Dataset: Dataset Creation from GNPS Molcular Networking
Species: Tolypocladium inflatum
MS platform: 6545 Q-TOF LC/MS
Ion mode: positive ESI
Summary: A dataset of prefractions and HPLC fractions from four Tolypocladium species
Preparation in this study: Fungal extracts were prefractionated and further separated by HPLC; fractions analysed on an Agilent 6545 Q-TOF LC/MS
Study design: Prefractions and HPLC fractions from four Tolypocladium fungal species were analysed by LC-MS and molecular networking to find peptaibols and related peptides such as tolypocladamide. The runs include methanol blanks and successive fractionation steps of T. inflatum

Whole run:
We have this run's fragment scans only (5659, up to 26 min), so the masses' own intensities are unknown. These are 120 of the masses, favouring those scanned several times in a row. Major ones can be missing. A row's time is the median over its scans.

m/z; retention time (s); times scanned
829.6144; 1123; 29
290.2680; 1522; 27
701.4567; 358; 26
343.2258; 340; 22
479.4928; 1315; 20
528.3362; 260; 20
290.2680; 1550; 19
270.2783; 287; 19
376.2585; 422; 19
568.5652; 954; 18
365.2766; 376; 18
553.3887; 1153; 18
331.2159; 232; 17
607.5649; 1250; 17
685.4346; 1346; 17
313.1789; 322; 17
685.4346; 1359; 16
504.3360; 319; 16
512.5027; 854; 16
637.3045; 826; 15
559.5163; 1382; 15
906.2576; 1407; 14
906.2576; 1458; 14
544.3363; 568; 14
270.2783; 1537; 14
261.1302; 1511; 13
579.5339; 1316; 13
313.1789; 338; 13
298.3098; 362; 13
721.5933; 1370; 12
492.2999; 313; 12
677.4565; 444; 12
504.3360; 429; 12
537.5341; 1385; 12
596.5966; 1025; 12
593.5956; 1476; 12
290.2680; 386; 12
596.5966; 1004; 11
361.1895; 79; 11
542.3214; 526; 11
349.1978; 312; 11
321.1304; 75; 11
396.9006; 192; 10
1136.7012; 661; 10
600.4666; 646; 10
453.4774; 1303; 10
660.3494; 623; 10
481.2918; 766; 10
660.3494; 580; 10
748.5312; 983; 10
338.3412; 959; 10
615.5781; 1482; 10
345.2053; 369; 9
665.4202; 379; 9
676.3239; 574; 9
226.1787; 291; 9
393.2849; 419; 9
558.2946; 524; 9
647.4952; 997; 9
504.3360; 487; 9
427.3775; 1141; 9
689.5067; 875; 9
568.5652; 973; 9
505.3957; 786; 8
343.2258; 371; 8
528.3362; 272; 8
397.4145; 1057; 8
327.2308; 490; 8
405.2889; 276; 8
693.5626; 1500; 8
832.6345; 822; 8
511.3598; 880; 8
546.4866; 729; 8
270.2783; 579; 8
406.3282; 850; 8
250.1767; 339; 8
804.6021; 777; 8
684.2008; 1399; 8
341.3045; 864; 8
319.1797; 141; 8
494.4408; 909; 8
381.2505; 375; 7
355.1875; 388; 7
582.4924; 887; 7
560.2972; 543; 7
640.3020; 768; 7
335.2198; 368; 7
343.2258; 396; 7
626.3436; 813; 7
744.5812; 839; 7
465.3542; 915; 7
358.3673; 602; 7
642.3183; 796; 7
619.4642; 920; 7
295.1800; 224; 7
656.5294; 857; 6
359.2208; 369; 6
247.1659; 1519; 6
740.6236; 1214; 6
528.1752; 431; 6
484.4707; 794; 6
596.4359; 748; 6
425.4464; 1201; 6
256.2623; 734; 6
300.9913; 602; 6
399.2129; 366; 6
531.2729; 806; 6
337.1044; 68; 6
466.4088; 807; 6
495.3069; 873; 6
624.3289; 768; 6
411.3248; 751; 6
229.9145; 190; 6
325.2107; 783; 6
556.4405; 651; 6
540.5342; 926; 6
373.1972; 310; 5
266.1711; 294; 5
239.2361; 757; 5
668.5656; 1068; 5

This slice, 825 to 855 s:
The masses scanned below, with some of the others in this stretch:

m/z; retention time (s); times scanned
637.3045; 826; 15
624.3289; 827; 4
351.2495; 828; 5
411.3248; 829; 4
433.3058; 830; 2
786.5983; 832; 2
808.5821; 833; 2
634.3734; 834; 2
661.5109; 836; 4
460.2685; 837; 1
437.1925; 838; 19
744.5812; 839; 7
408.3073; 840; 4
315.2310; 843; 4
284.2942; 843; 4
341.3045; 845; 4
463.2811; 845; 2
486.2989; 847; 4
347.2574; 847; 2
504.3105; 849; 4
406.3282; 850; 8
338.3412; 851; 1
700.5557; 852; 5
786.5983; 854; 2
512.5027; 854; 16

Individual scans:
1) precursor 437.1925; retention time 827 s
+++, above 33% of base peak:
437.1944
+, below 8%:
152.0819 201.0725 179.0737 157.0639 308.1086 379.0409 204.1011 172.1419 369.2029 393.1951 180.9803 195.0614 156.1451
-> Best ion formula, uncertain: C24H30NaO6+. This ion alone may not settle the call.

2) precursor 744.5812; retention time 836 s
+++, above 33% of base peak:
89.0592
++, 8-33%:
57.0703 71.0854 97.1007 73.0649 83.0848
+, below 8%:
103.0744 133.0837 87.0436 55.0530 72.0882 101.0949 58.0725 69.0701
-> C38H82NO12+; most likely C38H78O12 as [M+NH4]+. No structure assigned. (p = 0.94). Class: Organooxygen compounds.
Structure candidates for C38H78O12 [M+NH4]+, most likely first:
CCCCCCCCCCCCCCCCOCCOCCOCCOCCOCCOCCOCCOCCOCCOCCOCCO (44%)
none of these (56%)
Fragment ions:
m/z 97.1007 C7H13+
m/z 89.0592 C4H9O2+
m/z 87.0436 C4H7O2+
m/z 83.0848 C6H11+
m/z 73.0649 C4H9O+
m/z 71.0854 C5H11+
m/z 69.0701 C5H9+
m/z 57.0703 C4H9+

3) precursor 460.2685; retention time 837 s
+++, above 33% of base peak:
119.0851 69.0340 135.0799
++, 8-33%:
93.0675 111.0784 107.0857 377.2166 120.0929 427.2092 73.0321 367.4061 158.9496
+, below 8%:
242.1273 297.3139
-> Best ion formula, uncertain: C27H34N5O2+. (p = 0.69).
Fragment ions:
m/z 135.0799 C9H11O+
m/z 120.0929 C9H12+•
m/z 119.0851 C9H11+
m/z 107.0857 C8H11+
m/z 69.0340 C4H5O+

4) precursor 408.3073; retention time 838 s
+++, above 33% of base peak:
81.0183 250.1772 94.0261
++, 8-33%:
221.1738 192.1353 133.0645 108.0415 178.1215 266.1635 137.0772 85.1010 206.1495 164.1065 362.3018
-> By mass alone: 85.1010 C6H13+. No confident formula. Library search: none.

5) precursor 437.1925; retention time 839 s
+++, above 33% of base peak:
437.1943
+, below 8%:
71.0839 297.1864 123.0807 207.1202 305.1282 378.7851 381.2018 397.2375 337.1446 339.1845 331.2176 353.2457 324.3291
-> Best ion formula, uncertain: C24H30NaO6+. This scan alone may not settle the call.

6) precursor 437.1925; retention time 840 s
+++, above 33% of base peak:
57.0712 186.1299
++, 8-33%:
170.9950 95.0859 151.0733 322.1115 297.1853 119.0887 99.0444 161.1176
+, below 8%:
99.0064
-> Best ion formula, uncertain: C24H30NaO6+. This scan alone may not settle the call.

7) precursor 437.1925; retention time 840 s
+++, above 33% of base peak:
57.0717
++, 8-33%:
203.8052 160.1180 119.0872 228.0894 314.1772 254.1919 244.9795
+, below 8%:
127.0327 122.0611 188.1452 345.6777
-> Best ion formula, uncertain: C24H30NaO6+. This scan alone may not settle the call. Some main peaks are unassigned, so the spectrum may be mixed.

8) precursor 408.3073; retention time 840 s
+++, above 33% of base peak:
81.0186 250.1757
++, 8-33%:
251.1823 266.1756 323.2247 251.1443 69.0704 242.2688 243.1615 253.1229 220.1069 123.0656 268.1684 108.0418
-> By mass alone: 123.0656 C4H11O4+, 69.0704 C5H9+. No confident formula. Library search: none.

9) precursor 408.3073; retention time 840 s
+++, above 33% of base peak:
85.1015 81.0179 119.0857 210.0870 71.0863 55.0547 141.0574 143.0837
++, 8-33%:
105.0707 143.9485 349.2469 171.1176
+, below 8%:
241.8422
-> By mass alone: 171.1176 C13H15+, 119.0857 C9H11+, 105.0707 C8H9+, 85.1015 C6H13+, 71.0863 C5H11+, 55.0547 C4H7+. No confident formula. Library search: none.

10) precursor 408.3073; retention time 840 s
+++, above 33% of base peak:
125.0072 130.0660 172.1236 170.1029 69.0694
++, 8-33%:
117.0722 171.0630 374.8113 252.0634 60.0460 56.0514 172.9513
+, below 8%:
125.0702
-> By mass alone: 130.0660 C9H8N+, 69.0694 C5H9+. No confident formula. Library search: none.

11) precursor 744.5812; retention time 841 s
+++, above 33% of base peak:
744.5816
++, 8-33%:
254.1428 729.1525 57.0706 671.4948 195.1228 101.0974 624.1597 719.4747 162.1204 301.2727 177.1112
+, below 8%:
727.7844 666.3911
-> The ion is C38H82NO12+. This scan alone may not settle the call.

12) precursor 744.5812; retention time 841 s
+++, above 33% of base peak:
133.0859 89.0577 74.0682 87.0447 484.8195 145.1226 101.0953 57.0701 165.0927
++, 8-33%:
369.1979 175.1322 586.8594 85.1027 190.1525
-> C38H82NO12+; most likely C38H78O12 as [M+NH4]+. No structure assigned.

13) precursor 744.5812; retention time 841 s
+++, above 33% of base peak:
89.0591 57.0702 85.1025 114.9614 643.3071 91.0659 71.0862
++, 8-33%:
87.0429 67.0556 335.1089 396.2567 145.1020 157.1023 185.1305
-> Best ion formula, uncertain: C38H82NO12+.

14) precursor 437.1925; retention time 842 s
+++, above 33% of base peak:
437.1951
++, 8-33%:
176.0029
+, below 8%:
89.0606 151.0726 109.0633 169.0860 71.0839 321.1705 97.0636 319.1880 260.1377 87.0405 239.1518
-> Best ion formula, uncertain: C24H30NaO6+. This scan alone may not settle the call. (p = 0.77).
Fragment ions:
m/z 437.1951 precursor
m/z 321.1705 C18H25O5+
m/z 260.1377 C14H21NaO3+•
m/z 169.0860 C9H13O3+
m/z 151.0726 C7H12NaO2+
m/z 109.0633 C5H10NaO+

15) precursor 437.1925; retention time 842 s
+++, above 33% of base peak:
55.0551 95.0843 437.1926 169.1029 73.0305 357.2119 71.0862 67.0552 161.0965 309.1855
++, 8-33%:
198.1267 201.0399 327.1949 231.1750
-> Best ion formula, uncertain: C24H30NaO6+. This scan alone may not settle the call.

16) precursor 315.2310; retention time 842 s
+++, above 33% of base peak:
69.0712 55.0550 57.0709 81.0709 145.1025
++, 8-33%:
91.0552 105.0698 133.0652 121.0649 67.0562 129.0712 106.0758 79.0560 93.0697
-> Best ion formula, uncertain: C21H31O2+. (p = 0.88).
Fragment ions:
m/z 133.0652 C9H9O+
m/z 121.0649 C8H9O+
m/z 105.0698 C8H9+
m/z 93.0697 C7H9+
m/z 91.0552 C7H7+
m/z 81.0709 C6H9+
m/z 57.0709 C4H9+
m/z 55.0550 C4H7+

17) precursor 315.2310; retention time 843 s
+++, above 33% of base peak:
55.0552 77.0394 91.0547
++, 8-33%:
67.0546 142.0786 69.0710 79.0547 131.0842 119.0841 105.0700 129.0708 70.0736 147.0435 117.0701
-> C21H31O2+; most likely C21H30O2 as [M+H]+. No structure assigned. (p = 0.82).
Fragment ions:
m/z 147.0435 C9H7O2+
m/z 142.0786 C11H10+•
m/z 129.0708 C10H9+
m/z 117.0701 C9H9+
m/z 105.0700 C8H9+
m/z 91.0547 C7H7+
m/z 79.0547 C6H7+
m/z 77.0394 C6H5+
m/z 67.0546 C5H7+
m/z 55.0552 C4H7+

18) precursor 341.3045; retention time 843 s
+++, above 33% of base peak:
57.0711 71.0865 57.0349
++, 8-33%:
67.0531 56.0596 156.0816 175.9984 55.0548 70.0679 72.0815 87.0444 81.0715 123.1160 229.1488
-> The ion is C21H41O3+. This scan alone may not settle the call.

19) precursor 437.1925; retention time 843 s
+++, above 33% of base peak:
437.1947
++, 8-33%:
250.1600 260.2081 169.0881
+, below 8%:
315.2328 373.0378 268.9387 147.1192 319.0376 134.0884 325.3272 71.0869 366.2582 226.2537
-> Best ion formula, uncertain: C24H30NaO6+. This scan alone may not settle the call.

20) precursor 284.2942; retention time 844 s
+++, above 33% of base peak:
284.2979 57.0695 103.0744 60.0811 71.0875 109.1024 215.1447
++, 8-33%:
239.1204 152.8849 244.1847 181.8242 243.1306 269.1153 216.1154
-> By mass alone: 60.0811 C3H10N+, 57.0695 C4H9+. No confident formula. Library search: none.

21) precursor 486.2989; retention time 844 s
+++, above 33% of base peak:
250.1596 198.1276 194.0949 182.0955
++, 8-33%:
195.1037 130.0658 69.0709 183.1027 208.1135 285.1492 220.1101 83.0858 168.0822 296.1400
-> Best ion formula, uncertain: C32H40NO3+. (p = 0.57).
Structure candidates, most likely first:
C=CC(C)(C)c1ccc2[nH]c3c(c2c1)CC1CCC2C4=CC(=O)C5OC4(CCC2(C)C31C)OC5(C)C as [M+H]+ (13%)
9-prenylpaxilline, CC(C)=CCc1ccc2[nH]c3c(c2c1)CC1CCC2(O)C4=CC(=O)C(C(C)(C)O)OC4CCC2(C)C31C as [M+H-H2O]+ (3%)
none of these (84%)
Fragment ions:
m/z 296.1400 C19H20O3+•
m/z 285.1492 C18H21O3+
m/z 250.1596 C18H20N+
m/z 220.1101 C13H16O3+•
m/z 198.1276 C14H16N+
m/z 195.1037 C14H13N+•
m/z 194.0949 C11H14O3+•
m/z 183.1027 C10H15O3+
m/z 130.0658 C9H8N+
m/z 83.0858 C6H11+
m/z 69.0709 C5H9+

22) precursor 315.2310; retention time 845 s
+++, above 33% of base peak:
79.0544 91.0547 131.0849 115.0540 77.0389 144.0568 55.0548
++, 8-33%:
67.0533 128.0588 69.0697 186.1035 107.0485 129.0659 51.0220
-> C21H31O2+; most likely C21H30O2 as [M+H]+. No structure assigned. (p = 0.84).
Structure candidates for C21H30O2 [M+H]+, most likely first:
delta9-Tetrahydrocannabinol, CCCCCc1cc(O)c2c(c1)OC(C)(C)C1CCC(C)=CC21 (18%)
Cannabidiol, C=C(C)C1CCC(C)=CC1c1c(O)cc(CCCCC)cc1O (14%)
Methyl dehydroabietate, COC(=O)C1(C)CCCC2(C)c3ccc(C(C)C)cc3CCC12 (12%)
Cannabichromene, CCCCCc1cc(O)c2c(c1)OC(C)(CCC=C(C)C)C=C2 (6%)
CC(=O)C12CCCC(C)(C)C1CCc1cc(C(C)C)c(O)cc12 (3%)
none of these (47%)
Fragment ions:
m/z 186.1035 C13H14O+•
m/z 144.0568 C10H8O+•
m/z 131.0849 C10H11+
m/z 115.0540 C9H7+
m/z 107.0485 C7H7O+
m/z 91.0547 C7H7+
m/z 79.0544 C6H7+
m/z 77.0389 C6H5+
m/z 69.0697 C5H9+
m/z 55.0548 C4H7+
m/z 51.0220 C4H3+

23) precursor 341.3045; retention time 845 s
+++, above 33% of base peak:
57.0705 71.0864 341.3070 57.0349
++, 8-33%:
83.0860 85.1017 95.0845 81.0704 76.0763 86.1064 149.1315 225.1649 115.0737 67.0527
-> Best ion formula, uncertain: C21H41O3+. This scan alone may not settle the call. (p = 0.90).
Fragment ions:
m/z 341.3070 precursor
m/z 85.1017 C6H13+
m/z 83.0860 C6H11+
m/z 81.0704 C6H9+
m/z 71.0864 C5H11+
m/z 57.0705 C4H9+

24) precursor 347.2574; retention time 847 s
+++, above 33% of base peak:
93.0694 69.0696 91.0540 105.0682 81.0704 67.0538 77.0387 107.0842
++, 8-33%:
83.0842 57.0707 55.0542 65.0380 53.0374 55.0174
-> The ion is C22H35O3+. (p = 1.00).
Structure candidates for C22H38O5 [M+H-2H2O]+, most likely first:
misoprostol, CCCCC(C)(O)CC=CC1C(O)CC(=O)C1CCCCCCC(=O)OC (19%)
15(R)-15-methyl Prostaglandin F2-alpha methyl ester, CCCCCC(C)(O)C=CC1C(O)CC(O)C1CC=CCCCC(=O)OC (6%)
none of these (75%)
Fragment ions:
m/z 93.0694 C7H9+
m/z 91.0540 C7H7+
m/z 81.0704 C6H9+
m/z 77.0387 C6H5+
m/z 69.0696 C5H9+
m/z 67.0538 C5H7+
m/z 65.0380 C5H5+
m/z 57.0707 C4H9+
m/z 55.0542 C4H7+
m/z 55.0174 C3H3O+

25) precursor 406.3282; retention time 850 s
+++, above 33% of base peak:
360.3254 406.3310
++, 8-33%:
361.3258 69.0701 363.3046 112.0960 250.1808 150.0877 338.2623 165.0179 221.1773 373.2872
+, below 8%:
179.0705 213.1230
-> Losses from the precursor: CH2O2 to 360.3254. By mass alone: 69.0701 C5H9+. No confident formula. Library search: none.

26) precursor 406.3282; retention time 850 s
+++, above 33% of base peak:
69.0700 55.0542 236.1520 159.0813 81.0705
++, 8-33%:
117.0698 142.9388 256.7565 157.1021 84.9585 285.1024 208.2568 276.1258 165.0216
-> Best ion formula, uncertain: C23H45NNaO3+. This ion alone may not settle the call.

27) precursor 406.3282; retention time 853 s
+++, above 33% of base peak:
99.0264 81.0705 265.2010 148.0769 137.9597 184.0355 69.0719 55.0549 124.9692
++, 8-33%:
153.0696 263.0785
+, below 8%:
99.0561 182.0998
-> By mass alone: 99.0561 C4H7N2O+, 81.0705 C6H9+, 55.0549 C4H7+. No confident formula. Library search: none.

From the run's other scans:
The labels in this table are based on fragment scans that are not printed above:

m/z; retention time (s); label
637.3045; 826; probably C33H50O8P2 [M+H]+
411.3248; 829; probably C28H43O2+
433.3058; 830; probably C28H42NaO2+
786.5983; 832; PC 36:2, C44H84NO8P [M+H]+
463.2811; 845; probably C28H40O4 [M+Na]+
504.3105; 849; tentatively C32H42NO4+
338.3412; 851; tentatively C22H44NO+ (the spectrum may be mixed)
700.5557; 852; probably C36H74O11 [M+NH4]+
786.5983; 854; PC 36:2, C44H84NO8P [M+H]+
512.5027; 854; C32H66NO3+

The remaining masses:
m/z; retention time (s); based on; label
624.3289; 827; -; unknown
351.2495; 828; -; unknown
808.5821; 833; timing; probably [M+Na]+ of the molecule that gives 786.5983 (PC 36:2)
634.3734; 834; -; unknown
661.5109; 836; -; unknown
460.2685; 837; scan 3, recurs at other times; tentatively C27H34N5O2+ (perhaps background, or a peak's tail)
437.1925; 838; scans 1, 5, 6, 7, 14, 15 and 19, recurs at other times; tentatively C24H30NaO6+ (perhaps background, or a peak's tail)
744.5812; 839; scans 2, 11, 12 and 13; probably C38H78O12 [M+NH4]+
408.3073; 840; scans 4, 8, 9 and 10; unknown
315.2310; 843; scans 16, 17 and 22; probably C21H30O2 [M+H]+
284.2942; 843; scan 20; unknown
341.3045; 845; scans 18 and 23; probably C21H41O3+
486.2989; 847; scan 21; tentatively C32H40NO3+
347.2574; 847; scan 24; C22H35O3+
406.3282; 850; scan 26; tentatively C23H45NNaO3+

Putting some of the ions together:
- At 832 s, 2 masses probably come from one molecule, PC 36:2 (C44H84NO8P): 786.5983 [M+H]+ and 808.5821 [M+Na]+.